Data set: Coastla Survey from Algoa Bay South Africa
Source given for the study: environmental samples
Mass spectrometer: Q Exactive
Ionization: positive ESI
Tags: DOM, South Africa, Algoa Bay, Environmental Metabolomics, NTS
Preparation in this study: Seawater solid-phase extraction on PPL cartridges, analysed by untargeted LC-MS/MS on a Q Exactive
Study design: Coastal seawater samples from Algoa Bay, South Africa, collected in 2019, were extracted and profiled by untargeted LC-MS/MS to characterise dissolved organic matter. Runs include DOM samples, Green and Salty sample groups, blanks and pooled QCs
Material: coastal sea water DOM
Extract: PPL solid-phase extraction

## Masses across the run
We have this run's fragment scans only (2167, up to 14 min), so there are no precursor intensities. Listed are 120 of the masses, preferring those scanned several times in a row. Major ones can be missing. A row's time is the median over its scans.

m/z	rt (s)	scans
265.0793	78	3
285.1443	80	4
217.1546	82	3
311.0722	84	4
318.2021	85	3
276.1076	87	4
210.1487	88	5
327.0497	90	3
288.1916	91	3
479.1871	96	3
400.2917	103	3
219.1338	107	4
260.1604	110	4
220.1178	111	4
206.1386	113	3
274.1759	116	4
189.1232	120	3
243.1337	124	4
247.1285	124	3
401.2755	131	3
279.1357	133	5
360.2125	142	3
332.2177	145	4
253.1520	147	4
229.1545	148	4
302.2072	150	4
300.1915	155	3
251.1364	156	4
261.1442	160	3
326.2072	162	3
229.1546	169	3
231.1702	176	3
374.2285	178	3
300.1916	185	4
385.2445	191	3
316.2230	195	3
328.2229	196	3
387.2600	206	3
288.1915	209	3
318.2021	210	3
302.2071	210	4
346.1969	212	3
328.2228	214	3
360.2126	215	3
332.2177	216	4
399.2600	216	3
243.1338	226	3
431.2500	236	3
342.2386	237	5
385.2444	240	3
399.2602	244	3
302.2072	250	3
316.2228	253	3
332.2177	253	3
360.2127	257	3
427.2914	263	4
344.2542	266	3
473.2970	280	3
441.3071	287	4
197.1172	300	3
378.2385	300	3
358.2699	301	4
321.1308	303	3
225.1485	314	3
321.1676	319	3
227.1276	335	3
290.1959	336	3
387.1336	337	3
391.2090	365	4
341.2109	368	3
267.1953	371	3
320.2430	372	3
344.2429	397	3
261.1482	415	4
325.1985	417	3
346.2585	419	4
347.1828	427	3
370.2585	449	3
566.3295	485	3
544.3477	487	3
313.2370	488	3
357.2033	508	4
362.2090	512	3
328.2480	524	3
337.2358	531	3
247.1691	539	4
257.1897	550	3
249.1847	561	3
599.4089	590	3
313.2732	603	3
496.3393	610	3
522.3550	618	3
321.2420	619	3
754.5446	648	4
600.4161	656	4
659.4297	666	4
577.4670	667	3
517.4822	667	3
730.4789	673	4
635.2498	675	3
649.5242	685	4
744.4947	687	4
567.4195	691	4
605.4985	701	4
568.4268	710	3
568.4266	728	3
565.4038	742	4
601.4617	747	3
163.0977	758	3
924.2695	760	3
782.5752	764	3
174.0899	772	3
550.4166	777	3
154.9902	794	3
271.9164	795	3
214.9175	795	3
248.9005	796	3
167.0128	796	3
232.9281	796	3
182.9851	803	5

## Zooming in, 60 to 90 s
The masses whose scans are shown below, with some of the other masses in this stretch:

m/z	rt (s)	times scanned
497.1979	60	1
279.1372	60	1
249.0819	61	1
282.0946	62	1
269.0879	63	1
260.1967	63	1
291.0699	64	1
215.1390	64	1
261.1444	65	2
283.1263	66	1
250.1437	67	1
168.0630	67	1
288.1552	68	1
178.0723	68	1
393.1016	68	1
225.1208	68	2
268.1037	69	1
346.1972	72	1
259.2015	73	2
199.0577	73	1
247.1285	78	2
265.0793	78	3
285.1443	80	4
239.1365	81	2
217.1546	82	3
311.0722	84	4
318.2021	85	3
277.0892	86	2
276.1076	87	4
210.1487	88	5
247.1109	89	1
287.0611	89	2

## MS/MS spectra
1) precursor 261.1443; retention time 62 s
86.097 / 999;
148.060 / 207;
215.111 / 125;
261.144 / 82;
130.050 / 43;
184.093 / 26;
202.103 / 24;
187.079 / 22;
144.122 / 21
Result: [M+H]+ of C11H20N2O5. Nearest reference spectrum Leu-Glu, C(=O)(O)C(CCC(=O)O)NC(=O)C(N)CC(C)C; the fit is partial, so an isomer is as likely. The spectrum does not separate it from Isoleucylglutamate (CCC(C)C(N)C(=O)NC(CCC(=O)O)C(=O)O).
Annotated peaks:
- 261.144 C11H21N2O5+ (precursor)
- 148.060 C5H10NO4+
- 130.050 C5H8NO3+
- 86.097 C5H12N+

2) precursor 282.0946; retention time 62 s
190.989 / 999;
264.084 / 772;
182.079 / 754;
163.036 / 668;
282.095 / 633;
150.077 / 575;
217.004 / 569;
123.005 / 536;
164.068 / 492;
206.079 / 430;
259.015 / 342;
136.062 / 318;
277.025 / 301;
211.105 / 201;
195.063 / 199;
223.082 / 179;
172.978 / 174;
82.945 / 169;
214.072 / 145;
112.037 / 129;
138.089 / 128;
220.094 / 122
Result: C11H17NNaO6+; most likely C11H17NO6 as [M+Na]+. No structure assigned. Another ion of the same compound would help confirm this. Confidence 0.86.
Annotated peaks:
- 282.095 C11H17NNaO6+ (precursor)
- 264.084 C11H15NNaO5+ loss of H2O
- 220.094 C10H15NNaO3+ loss of CH2O3
- 214.072 C9H12NO5+ loss of C2H5NaO
- 206.079 C9H13NNaO3+ loss of C2H4O3
- 195.063 C8H12NaO4+ loss of C3H5NO2
- 182.079 C7H13NNaO3+
- 164.068 C7H11NNaO2+
- 163.036 C7H8NaO3+
- 138.089 C6H13NNaO+
- 123.005 C4H4NaO3+
- 112.037 C3H7NNaO2+

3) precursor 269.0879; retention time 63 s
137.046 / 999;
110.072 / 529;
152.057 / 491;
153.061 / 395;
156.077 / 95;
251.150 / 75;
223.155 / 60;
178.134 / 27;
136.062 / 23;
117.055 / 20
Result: [M+H]+ of C10H12N4O5; best candidate, uncertain: Inosine, O=c1nc[nH]c2c1ncn2C1OC(CO)C(O)C1O. Confidence 0.68.
Annotated peaks:
- 156.077 C6H10N3O2+
- 137.046 C5H5N4O+
- 110.072 C5H8N3+
Ranked candidates for C10H12N4O5 [M+H]+:
- 68% Inosine, O=c1nc[nH]c2c1ncn2C1OC(CO)C(O)C1O
- 4% Allopurinol riboside, OCC1OC(n2ncc3c(O)ncnc32)C(O)C1O
- 28% something else

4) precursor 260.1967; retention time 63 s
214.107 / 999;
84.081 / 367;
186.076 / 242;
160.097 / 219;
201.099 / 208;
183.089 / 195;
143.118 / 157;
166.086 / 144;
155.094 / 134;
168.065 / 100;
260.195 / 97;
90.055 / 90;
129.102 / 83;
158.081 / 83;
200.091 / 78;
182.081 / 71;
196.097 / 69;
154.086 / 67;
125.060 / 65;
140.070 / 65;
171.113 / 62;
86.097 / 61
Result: The ion is C12H26N3O3+. A better scan would help confirm this.

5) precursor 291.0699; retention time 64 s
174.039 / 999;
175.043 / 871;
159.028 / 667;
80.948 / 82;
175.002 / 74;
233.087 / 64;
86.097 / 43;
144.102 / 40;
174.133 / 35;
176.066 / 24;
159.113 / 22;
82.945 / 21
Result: Appears at about the same time as scan 3, and the two masses fit one molecule, C10H12N4O5, as [M+H]+ there and [M+Na]+ here. [M+Na]+ of C10H12N4O5; best candidate, uncertain: Inosine, O=c1nc[nH]c2c1ncn2C1OC(CO)C(O)C1O. Another ion of the same compound would help confirm this. Confidence 0.65.
Annotated peaks:
- 174.039 C4H6N4O4+•
- 159.028 C5H4N4NaO+

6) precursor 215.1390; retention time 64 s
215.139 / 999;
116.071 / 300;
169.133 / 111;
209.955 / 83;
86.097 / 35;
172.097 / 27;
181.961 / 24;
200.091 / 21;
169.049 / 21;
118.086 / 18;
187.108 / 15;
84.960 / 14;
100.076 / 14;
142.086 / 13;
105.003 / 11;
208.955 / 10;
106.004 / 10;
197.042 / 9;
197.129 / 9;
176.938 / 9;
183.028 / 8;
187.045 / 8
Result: C10H19N2O3+; most likely C10H18N2O3 as [M+H]+. No structure assigned. Confidence 0.82. Class: Carboxylic acids and derivatives.
Annotated peaks:
- 215.139 C10H19N2O3+ (precursor)
- 187.108 C8H15N2O3+ loss of C2H4
- 172.097 C8H14NO3+ loss of C2H5N
- 169.133 C9H17N2O+ loss of CH2O2
- 142.086 C7H12NO2+ loss of C3H7NO
- 118.086 C5H12NO2+ loss of C5H7NO
- 116.071 C5H10NO2+ loss of C5H9NO
- 100.076 C5H10NO+
- 86.097 C5H12N+

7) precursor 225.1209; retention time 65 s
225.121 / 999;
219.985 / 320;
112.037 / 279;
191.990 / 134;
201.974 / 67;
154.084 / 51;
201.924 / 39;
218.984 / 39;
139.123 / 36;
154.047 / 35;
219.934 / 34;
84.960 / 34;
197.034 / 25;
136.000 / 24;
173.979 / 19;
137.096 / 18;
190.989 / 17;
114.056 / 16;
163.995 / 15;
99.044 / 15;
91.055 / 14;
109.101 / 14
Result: Small ions: 139.123 C8H15N2+.

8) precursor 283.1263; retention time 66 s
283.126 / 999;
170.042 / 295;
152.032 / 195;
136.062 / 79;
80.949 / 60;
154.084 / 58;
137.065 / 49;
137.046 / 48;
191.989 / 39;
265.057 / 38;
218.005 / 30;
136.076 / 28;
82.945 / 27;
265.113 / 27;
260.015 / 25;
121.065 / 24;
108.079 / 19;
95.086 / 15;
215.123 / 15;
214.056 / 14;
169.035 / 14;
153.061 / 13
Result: Elutes with scan 1, and together they fit one molecule, C11H20N2O5, as [M+H]+ there and [M+Na]+ here. That would make the ion C11H20N2NaO5+.
Annotated peaks:
- 283.126 C11H20N2NaO5+ (precursor)
- 170.042 C5H9NNaO4+
- 154.084 C6H13NNaO2+
- 152.032 C5H7NNaO3+
- 136.076 C8H10NO+
- 121.065 C8H9O+
- 108.079 C5H11NNa+
- 95.086 C7H11+

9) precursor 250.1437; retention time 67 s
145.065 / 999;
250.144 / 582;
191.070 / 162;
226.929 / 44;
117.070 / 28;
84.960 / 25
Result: The ion is C14H20NO3+. Confidence 0.96.
Annotated peaks:
- 250.144 C14H20NO3+ (precursor)
- 191.070 C11H11O3+ loss of C3H9N
- 145.065 C10H9O+

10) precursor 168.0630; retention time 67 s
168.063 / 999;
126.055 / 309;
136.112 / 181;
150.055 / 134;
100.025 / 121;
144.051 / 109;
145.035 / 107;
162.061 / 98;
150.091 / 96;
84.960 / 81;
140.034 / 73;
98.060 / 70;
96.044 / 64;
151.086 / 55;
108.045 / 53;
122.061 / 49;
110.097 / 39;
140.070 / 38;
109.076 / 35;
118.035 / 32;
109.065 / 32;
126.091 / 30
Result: Small ions: 126.055 C6H8NO2+, 98.060 C5H8NO+, 96.044 C5H6NO+.

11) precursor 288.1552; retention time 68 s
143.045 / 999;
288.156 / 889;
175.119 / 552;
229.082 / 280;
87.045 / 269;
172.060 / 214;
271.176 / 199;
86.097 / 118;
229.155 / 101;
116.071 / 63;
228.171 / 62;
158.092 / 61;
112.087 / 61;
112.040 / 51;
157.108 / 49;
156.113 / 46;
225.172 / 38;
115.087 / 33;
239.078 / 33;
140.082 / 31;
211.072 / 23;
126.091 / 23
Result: Mass differences fit C3H9N to 229.082. Small ions: 158.092 C6H12N3O2+, 143.045 C5H7N2O3+, 116.071 C5H10NO2+, 112.087 C5H10N3+, 112.040 C5H6NO2+, 87.045 C4H7O2+, 86.097 C5H12N+.

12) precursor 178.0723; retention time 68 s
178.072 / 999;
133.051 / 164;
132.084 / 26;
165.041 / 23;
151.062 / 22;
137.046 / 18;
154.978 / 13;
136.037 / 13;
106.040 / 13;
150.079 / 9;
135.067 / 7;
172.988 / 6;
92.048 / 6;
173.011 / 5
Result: C7H8N5O+; most likely C7H7N5O as [M+H]+. No structure assigned. Confidence 0.89.
Annotated peaks:
- 178.072 C7H8N5O+ (precursor)
- 151.062 C6H7N4O+ loss of HCN
- 150.079 C6H8N5+ loss of CO
- 137.046 C5H5N4O+ loss of C2H3N
- 135.067 C6H7N4+ loss of HNCO
- 133.051 C6H5N4+ loss of CH3NO
- 106.040 C5H4N3+ loss of C2H4N2O
Ranked candidates for C7H7N5O [M+H]+:
- 10% 2-Amino-4-hydroxypteridine, Cc1cnc2[nH]c(=N)nc(O)c2n1
- 5% 2-(methylamino)-1H-pteridin-4-one, CNc1nc(=O)c2nccnc2[nH]1
- 85% something else

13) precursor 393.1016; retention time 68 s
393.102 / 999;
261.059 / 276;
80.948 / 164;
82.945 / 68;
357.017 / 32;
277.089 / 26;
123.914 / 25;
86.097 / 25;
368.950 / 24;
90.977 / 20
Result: Mass differences fit C5H8O4 to 261.059. Small ions: 86.097 C5H12N+.

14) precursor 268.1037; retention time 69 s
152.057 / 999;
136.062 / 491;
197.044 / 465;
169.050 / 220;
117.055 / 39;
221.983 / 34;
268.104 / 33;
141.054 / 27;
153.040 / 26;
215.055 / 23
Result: [M+H]+ of C10H13N5O4; probably Adenosine, Nc1ncnc2c1ncn2C1OC(CO)C(O)C1O or a near isomer. Confidence 0.78.
Annotated peaks:
- 268.104 C10H14N5O4+ (precursor)
- 152.057 C5H6N5O+
- 136.062 C5H6N5+
Ranked candidates for C10H13N5O4 [M+H]+:
- 19% Adenosine, Nc1ncnc2c1ncn2C1OC(CO)C(O)C1O
- 81% something else

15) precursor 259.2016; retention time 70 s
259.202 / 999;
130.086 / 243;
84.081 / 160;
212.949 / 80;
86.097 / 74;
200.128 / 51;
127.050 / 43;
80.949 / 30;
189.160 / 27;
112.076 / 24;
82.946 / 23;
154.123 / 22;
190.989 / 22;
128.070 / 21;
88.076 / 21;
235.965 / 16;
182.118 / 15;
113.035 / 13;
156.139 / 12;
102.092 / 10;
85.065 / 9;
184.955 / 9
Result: The ion is C13H27N2O3+. Confidence 1.00.
Annotated peaks:
- 259.202 C13H27N2O3+ (precursor)
- 200.128 C10H18NO3+ loss of C3H9N
- 189.160 C9H21N2O2+ loss of C4H6O
- 182.118 C10H16NO2+
- 156.139 C9H18NO+
- 154.123 C9H16NO+
- 130.086 C6H12NO2+
- 128.070 C6H10NO2+
- 127.050 C5H7N2O2+
- 113.035 C4H5N2O2+
- 112.076 C6H10NO+
- 102.092 C5H12NO+
- 88.076 C4H10NO+
- 86.097 C5H12N+
- 84.081 C5H10N+

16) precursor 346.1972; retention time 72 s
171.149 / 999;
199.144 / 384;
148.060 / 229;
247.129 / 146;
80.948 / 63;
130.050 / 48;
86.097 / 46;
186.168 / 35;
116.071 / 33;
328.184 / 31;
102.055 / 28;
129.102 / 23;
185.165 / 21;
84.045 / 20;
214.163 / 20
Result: Tentatively Val-Val-Glu, CC(C)C(N)C(=O)NC(C(=O)NC(CCC(=O)O)C(=O)O)C(C)C or a related isomer (C15H27N3O6, [M+H]+). Confidence 0.53.
Annotated peaks:
- 247.129 C10H19N2O5+ loss of C5H9NO
- 199.144 C10H19N2O2+
- 171.149 C9H19N2O+
- 148.060 C5H10NO4+
- 130.050 C5H8NO3+
- 86.097 C5H12N+

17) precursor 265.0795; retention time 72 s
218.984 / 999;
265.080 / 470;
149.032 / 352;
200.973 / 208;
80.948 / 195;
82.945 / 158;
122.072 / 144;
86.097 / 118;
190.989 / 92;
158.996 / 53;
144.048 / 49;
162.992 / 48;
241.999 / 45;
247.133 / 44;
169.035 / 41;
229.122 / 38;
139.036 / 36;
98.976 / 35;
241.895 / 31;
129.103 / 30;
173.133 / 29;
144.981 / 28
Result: The ion is C10H14N2NaO5+. Some main peaks are unassigned, so the spectrum may be mixed.

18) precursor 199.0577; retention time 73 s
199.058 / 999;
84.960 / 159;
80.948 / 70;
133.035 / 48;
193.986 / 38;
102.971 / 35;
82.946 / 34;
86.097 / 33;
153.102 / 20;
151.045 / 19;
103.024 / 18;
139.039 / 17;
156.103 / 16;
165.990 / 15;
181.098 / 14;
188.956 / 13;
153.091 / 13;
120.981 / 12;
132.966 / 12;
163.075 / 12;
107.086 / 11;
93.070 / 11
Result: Not annotated.

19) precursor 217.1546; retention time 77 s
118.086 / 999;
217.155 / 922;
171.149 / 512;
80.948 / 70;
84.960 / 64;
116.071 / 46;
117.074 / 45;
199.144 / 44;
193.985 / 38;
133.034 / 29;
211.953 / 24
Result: C10H21N2O3+; most likely C10H20N2O3 as [M+H]+. No structure assigned. Confidence 0.98.
Annotated peaks:
- 217.155 C10H21N2O3+ (precursor)
- 199.144 C10H19N2O2+ loss of H2O
- 171.149 C9H19N2O+ loss of CH2O2
- 118.086 C5H12NO2+ loss of C5H9NO
- 116.071 C5H10NO2+

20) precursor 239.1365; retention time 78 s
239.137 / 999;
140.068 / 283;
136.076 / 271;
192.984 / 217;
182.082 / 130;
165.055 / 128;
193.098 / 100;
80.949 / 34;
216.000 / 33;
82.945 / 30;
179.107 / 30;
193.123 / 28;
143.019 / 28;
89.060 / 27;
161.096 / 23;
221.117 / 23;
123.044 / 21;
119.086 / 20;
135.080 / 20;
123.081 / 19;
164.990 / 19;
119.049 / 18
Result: Appears at about the same time as scan 19, and together they fit one molecule, C10H20N2O3, as [M+H]+ there and [M+Na]+ here. So this ion is probably C10H20N2NaO3+.

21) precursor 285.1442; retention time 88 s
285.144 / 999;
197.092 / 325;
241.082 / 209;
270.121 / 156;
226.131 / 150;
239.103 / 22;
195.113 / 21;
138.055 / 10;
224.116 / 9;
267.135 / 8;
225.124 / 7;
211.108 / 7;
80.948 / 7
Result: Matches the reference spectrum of Palythene. Formula C13H20N2O5, ion [M+H]+, structure CC=CNC1=C(OC)C(=NCC(=O)O)CC(O)(CO)C1. Could also be CCC=NC1=C(OC)C(=NCC(=O)O)CC(O)(CO)C1.
Annotated peaks:
- 285.144 C13H21N2O5+ (precursor)
- 270.121 C12H18N2O5+•
- 267.135 C13H19N2O4+ loss of H2O
- 241.082 C10H13N2O5+ loss of C3H8
- 239.103 C11H15N2O4+ loss of C2H6O
- 226.131 C11H18N2O3+•
- 197.092 C9H13N2O3+ loss of C4H8O2
- 195.113 C10H15N2O2+ loss of C3H6O3
- 138.055 C7H8NO2+

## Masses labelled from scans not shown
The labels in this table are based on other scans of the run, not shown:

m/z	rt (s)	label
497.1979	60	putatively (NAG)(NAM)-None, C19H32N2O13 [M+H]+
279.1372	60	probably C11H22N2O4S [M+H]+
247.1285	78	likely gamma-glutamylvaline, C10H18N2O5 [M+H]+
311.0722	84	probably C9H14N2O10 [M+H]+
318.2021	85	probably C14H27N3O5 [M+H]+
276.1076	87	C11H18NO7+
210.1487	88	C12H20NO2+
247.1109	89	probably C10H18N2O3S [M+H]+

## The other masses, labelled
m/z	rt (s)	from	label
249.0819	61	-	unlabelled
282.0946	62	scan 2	probably C11H17NO6 [M+Na]+
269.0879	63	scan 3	tentatively Inosine, C10H12N4O5 [M+H]+
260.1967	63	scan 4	probably C12H26N3O3+
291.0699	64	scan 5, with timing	probably [M+Na]+ of the molecule that gives 269.0879 (tentatively Inosine)
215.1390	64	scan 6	probably C10H18N2O3 [M+H]+
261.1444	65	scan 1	tentatively Leu-Glu or an isomer, C11H20N2O5 [M+H]+
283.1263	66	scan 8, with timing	probably [M+Na]+ of the molecule that gives 261.1444 (tentatively Leu-Glu or an isomer)
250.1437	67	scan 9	C14H20NO3+
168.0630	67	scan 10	unlabelled
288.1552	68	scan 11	unlabelled
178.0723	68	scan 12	probably C7H7N5O [M+H]+
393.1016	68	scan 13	unlabelled
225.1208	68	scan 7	unlabelled
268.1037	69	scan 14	likely Adenosine or an isomer, C10H13N5O4 [M+H]+
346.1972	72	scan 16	tentatively Val-Val-Glu or an isomer, C15H27N3O6 [M+H]+
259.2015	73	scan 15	C13H27N2O3+
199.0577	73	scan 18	unlabelled
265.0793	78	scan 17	probably C10H14N2NaO5+ (the spectrum may be mixed)
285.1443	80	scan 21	putatively Palythene or an isomer, C13H20N2O5 [M+H]+
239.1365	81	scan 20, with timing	probably [M+Na]+ of the molecule that gives 217.1546 (C10H20N2O3)
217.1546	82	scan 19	probably C10H20N2O3 [M+H]+
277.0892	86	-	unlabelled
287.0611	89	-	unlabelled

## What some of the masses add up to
- At 63 s, 2 masses probably come from one molecule, tentatively Inosine (C10H12N4O5): 269.0879 [M+H]+ and 291.0699 [M+Na]+.
- At 65 s, 2 masses probably come from one molecule, tentatively Leu-Glu or an isomer (C11H20N2O5): 261.1444 [M+H]+ and 283.1263 [M+Na]+.
- At 82 s, 2 masses probably come from one molecule, C10H20N2O3: 217.1546 [M+H]+ and 239.1365 [M+Na]+.